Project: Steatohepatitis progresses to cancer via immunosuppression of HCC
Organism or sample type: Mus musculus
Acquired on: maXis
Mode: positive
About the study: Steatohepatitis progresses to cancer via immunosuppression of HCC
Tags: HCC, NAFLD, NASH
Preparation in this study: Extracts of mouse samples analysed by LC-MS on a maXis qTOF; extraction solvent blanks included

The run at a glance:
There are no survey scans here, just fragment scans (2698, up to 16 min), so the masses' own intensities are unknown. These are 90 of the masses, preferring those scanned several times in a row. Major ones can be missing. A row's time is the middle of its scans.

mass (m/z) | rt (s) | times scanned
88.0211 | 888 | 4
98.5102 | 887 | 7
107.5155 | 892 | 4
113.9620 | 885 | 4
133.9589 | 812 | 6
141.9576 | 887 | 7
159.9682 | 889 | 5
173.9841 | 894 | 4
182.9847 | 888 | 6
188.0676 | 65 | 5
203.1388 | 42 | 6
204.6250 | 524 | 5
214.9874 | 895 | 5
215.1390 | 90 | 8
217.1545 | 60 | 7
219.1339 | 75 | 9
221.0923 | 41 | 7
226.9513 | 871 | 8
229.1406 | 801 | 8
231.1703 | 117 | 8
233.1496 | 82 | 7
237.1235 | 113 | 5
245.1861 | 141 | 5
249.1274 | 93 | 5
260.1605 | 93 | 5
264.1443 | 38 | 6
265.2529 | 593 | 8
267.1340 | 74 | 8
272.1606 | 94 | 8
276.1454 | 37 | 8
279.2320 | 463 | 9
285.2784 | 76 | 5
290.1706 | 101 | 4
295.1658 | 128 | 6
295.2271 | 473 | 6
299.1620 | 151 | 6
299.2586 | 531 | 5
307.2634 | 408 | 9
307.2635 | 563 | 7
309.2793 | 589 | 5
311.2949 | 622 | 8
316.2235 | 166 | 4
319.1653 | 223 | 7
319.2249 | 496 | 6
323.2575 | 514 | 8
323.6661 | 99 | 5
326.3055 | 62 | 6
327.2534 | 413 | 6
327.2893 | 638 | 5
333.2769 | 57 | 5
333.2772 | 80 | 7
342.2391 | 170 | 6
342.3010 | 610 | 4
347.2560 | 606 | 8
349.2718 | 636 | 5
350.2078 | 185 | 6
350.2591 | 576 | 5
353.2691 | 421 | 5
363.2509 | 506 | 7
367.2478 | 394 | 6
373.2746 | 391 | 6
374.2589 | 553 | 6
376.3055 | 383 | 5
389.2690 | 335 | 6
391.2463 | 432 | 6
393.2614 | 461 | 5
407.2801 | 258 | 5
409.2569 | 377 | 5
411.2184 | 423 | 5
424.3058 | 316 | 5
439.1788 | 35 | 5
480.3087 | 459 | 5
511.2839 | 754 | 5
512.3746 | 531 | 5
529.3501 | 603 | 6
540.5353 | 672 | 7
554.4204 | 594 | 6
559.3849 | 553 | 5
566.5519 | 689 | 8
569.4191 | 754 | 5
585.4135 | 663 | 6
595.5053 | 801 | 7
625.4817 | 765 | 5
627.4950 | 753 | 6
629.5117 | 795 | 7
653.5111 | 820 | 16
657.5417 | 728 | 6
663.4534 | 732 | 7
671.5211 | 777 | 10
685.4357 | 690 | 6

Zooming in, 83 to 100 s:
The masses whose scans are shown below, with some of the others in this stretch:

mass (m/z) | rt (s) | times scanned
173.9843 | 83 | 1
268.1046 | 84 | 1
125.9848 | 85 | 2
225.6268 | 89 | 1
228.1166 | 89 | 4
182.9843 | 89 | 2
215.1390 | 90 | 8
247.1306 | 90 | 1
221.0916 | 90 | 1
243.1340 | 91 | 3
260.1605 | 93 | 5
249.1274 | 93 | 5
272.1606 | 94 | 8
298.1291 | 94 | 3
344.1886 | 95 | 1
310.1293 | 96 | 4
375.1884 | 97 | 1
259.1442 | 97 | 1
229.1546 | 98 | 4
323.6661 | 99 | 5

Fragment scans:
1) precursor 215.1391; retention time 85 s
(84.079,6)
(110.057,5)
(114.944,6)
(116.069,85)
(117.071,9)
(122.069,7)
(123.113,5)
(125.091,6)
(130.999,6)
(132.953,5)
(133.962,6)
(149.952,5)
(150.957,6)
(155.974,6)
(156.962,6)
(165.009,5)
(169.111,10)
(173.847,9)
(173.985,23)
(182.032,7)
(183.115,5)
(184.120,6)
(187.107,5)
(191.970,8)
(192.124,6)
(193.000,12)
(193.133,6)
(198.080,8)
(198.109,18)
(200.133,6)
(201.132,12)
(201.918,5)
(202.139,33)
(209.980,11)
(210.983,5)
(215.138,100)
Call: Ion formula C10H19N2O3+; adduct and structure open. This scan alone may not settle the call. Much of the strong signal is not assigned to this ion.

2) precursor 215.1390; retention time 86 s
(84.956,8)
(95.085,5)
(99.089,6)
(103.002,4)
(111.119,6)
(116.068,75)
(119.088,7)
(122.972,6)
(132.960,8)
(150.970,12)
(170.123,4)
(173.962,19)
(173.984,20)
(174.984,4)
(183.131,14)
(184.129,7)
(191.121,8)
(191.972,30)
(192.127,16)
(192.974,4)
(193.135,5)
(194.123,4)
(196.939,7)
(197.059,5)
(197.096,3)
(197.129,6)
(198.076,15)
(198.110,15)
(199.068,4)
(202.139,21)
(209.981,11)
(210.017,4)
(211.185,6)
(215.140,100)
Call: Tentative composition C10H19N2O3+. Much of the strong signal is not assigned to this ion.

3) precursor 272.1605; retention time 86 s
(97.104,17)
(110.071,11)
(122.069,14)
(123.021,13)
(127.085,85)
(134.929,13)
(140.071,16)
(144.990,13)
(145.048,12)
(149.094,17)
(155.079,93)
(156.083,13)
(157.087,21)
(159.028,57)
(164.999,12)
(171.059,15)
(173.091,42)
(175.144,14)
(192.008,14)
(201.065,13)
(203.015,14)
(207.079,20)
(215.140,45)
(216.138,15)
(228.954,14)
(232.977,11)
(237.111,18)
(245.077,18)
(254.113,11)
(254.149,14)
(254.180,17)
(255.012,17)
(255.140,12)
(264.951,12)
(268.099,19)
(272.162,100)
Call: Losses from the precursor: H2O to 254.149. Low-mass fragments fit 173.091 C7H13N2O3+, 110.071 C5H8N3+. Formula: undetermined. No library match.

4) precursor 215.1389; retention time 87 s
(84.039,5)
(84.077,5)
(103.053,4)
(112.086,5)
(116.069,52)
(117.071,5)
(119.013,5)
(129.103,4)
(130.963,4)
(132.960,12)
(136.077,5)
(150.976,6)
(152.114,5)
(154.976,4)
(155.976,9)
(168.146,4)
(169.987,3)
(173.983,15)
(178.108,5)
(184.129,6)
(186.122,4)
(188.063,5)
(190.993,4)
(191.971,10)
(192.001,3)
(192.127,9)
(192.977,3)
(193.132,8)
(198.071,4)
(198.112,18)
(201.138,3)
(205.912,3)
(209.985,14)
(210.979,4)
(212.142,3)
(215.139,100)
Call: Tentative composition C10H19N2O3+.

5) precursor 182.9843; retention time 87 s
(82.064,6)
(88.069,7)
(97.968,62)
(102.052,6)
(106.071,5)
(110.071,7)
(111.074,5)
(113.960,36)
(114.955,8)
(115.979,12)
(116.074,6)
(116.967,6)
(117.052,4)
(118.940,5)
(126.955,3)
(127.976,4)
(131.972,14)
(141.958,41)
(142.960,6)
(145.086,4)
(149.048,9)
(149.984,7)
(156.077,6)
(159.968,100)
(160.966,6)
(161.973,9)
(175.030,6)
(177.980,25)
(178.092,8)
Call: Reads as inorganic or metal-containing ion.

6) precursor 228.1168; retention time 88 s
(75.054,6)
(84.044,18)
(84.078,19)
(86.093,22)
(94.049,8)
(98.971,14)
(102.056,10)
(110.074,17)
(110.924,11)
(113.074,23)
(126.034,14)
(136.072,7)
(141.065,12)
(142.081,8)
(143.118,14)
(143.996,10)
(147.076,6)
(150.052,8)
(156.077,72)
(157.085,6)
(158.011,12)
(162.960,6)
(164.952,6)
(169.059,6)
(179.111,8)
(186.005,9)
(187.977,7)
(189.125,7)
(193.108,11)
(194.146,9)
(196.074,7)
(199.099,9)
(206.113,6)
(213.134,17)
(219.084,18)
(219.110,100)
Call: Low-mass fragments fit 143.118 C7H15N2O+, 84.044 C4H6NO+, 75.054 C2H7N2O+. Often a marker: 84.044 (glutamate or glutamine fragment); isomers are possible. Formula: undetermined. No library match.

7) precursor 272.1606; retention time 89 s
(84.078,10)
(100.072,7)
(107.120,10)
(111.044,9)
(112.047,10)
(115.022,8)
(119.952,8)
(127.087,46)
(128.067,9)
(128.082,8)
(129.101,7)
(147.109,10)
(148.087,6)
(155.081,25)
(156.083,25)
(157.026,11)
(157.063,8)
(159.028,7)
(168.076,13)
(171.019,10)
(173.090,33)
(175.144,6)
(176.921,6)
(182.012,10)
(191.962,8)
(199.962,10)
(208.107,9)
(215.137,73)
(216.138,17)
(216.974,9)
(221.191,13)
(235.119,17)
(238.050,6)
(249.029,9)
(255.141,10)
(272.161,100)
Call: Low-mass fragments fit 111.044 C6H7O2+. Formula: undetermined. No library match.

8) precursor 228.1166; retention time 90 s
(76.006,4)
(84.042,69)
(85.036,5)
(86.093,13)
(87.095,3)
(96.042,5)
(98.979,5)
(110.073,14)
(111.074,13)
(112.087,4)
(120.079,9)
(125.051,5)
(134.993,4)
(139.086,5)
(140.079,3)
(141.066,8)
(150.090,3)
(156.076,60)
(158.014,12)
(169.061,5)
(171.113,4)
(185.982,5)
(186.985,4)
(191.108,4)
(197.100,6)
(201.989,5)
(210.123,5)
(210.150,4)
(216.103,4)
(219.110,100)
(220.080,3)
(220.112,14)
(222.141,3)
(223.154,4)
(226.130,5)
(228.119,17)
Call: Formula: undetermined. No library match.

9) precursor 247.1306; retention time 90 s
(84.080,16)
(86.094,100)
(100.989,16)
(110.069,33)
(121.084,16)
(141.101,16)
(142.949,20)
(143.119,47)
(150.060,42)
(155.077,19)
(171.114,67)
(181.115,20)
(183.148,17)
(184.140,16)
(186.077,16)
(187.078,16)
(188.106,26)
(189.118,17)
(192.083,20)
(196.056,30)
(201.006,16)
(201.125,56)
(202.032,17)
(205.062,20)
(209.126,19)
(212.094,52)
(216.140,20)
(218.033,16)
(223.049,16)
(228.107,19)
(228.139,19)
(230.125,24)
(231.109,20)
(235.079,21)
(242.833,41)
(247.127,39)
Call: Losses from the precursor: H2O + NH3 to 212.094, CH2O2 to 201.125. Low-mass fragments fit 84.080 C5H10N+. Often a marker: 84.080 (lysine or pipecolate immonium); isomers are possible. Formula: undetermined. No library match.

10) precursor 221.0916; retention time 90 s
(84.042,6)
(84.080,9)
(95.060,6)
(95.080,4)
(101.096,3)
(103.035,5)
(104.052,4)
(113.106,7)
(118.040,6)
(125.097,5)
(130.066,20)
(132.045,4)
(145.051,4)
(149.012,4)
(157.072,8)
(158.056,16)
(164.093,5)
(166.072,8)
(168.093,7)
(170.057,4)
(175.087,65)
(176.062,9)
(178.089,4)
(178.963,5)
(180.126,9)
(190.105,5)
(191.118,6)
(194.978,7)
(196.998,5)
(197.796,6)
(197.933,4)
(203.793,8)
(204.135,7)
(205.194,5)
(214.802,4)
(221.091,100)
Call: Tentative composition C11H13N2O3+. This scan alone may not settle the call.

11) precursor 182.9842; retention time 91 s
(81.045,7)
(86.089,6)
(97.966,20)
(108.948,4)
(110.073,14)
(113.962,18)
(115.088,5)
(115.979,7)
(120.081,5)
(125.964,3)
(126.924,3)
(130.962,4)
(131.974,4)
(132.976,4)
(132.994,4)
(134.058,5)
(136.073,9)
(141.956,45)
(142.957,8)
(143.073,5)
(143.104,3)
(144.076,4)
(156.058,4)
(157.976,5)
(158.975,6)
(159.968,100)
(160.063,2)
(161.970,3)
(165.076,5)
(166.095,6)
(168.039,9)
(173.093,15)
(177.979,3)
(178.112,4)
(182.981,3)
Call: Reads as inorganic or metal-containing ion.

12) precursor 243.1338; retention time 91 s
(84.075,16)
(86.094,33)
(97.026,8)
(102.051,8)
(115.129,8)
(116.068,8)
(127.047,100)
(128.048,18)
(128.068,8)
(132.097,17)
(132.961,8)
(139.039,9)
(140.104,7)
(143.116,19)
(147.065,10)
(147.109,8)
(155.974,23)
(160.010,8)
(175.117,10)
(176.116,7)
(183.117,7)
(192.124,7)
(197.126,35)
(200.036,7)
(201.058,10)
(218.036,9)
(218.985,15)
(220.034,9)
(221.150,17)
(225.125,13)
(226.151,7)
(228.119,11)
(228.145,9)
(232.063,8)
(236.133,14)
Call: Tentative composition C11H19N2O4+. Much of the strong signal is not assigned to this ion.

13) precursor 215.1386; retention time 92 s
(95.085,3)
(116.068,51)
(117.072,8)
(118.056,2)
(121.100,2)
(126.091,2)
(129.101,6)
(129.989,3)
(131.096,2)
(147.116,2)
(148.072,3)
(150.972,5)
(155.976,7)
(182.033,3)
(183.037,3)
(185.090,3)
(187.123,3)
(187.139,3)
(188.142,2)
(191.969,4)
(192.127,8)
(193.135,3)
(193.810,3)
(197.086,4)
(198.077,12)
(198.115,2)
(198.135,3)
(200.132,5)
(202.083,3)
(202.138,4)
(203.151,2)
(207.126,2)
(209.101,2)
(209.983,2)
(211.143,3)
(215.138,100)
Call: Tentative composition C10H19N2O3+. This scan alone may not settle the call.

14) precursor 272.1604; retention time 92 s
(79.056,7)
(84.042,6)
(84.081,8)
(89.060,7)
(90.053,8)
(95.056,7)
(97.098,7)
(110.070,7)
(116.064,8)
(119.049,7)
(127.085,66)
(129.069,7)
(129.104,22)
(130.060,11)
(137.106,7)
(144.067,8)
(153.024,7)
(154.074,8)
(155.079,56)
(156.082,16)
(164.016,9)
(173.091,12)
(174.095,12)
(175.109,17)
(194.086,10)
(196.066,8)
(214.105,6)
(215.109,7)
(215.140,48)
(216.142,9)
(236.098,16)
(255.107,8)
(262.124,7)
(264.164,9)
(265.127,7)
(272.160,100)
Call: Tentative composition C12H22N3O4+. This scan alone may not settle the call.

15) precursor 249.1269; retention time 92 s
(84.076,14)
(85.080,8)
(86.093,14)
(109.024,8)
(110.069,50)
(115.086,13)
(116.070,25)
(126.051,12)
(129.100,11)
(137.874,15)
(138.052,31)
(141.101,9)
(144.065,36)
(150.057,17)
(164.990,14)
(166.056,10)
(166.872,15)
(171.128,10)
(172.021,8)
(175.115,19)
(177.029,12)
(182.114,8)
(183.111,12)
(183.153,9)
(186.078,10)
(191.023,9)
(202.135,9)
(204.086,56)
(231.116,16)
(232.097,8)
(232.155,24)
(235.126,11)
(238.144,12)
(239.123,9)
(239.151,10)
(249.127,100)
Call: Tentative composition C10H21N2O3S+. This scan alone may not settle the call.

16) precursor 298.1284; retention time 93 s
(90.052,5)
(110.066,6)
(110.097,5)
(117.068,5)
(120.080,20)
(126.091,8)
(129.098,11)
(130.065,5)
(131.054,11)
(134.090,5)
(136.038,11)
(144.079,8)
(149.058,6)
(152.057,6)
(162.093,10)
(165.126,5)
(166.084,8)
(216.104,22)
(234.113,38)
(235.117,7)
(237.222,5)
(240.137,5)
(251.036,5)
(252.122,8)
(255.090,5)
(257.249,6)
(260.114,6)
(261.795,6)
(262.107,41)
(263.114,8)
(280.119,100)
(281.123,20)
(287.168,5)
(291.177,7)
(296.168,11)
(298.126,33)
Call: Tentative composition C14H20NO6+.

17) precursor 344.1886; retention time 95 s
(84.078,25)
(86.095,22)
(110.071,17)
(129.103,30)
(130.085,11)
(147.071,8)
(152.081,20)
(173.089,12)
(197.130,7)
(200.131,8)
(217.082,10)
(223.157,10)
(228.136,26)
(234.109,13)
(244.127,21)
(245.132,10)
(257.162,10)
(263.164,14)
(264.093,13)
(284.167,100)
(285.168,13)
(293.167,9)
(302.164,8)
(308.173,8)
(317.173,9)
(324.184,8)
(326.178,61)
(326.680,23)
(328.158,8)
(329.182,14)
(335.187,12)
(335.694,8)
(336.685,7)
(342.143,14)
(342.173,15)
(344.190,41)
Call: Losses from the precursor: C2H4O2 to 284.167. Formula: undetermined. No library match.

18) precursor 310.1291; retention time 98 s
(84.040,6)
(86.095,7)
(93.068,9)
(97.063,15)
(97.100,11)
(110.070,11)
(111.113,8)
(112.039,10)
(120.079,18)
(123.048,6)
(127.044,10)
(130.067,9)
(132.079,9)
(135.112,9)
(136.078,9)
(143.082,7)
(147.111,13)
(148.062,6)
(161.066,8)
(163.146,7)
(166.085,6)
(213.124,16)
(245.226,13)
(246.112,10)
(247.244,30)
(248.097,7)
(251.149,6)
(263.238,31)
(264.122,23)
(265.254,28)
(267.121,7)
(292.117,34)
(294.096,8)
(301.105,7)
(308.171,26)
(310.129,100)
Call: Tentative composition C15H20NO6+. This scan alone may not settle the call.

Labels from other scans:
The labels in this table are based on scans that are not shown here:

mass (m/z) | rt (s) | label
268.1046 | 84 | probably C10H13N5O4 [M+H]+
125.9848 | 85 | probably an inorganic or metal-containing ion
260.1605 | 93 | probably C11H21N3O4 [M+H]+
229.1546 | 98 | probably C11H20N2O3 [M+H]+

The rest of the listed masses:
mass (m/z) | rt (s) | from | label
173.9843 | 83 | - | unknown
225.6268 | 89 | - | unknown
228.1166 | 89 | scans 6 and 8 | unknown
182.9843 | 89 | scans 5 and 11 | probably an inorganic or metal-containing ion
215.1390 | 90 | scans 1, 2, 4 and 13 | probably C10H19N2O3+ (the spectrum may be mixed)
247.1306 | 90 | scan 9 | unknown
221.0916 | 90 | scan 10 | tentatively C11H13N2O3+
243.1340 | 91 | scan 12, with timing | probably [M+H-NH3]+ of the molecule that gives 260.1605 (C11H21N3O4)
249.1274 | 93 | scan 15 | tentatively C10H21N2O3S+
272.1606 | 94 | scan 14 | tentatively C12H22N3O4+
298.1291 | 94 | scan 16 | tentatively C14H20NO6+
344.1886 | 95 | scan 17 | unknown
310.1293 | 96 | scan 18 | tentatively C15H20NO6+
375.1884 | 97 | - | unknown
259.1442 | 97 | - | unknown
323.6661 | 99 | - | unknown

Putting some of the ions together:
- At 93 s, 2 masses probably come from one molecule, C11H21N3O4: 260.1605 [M+H]+ and 243.1340 [M+H-NH3]+.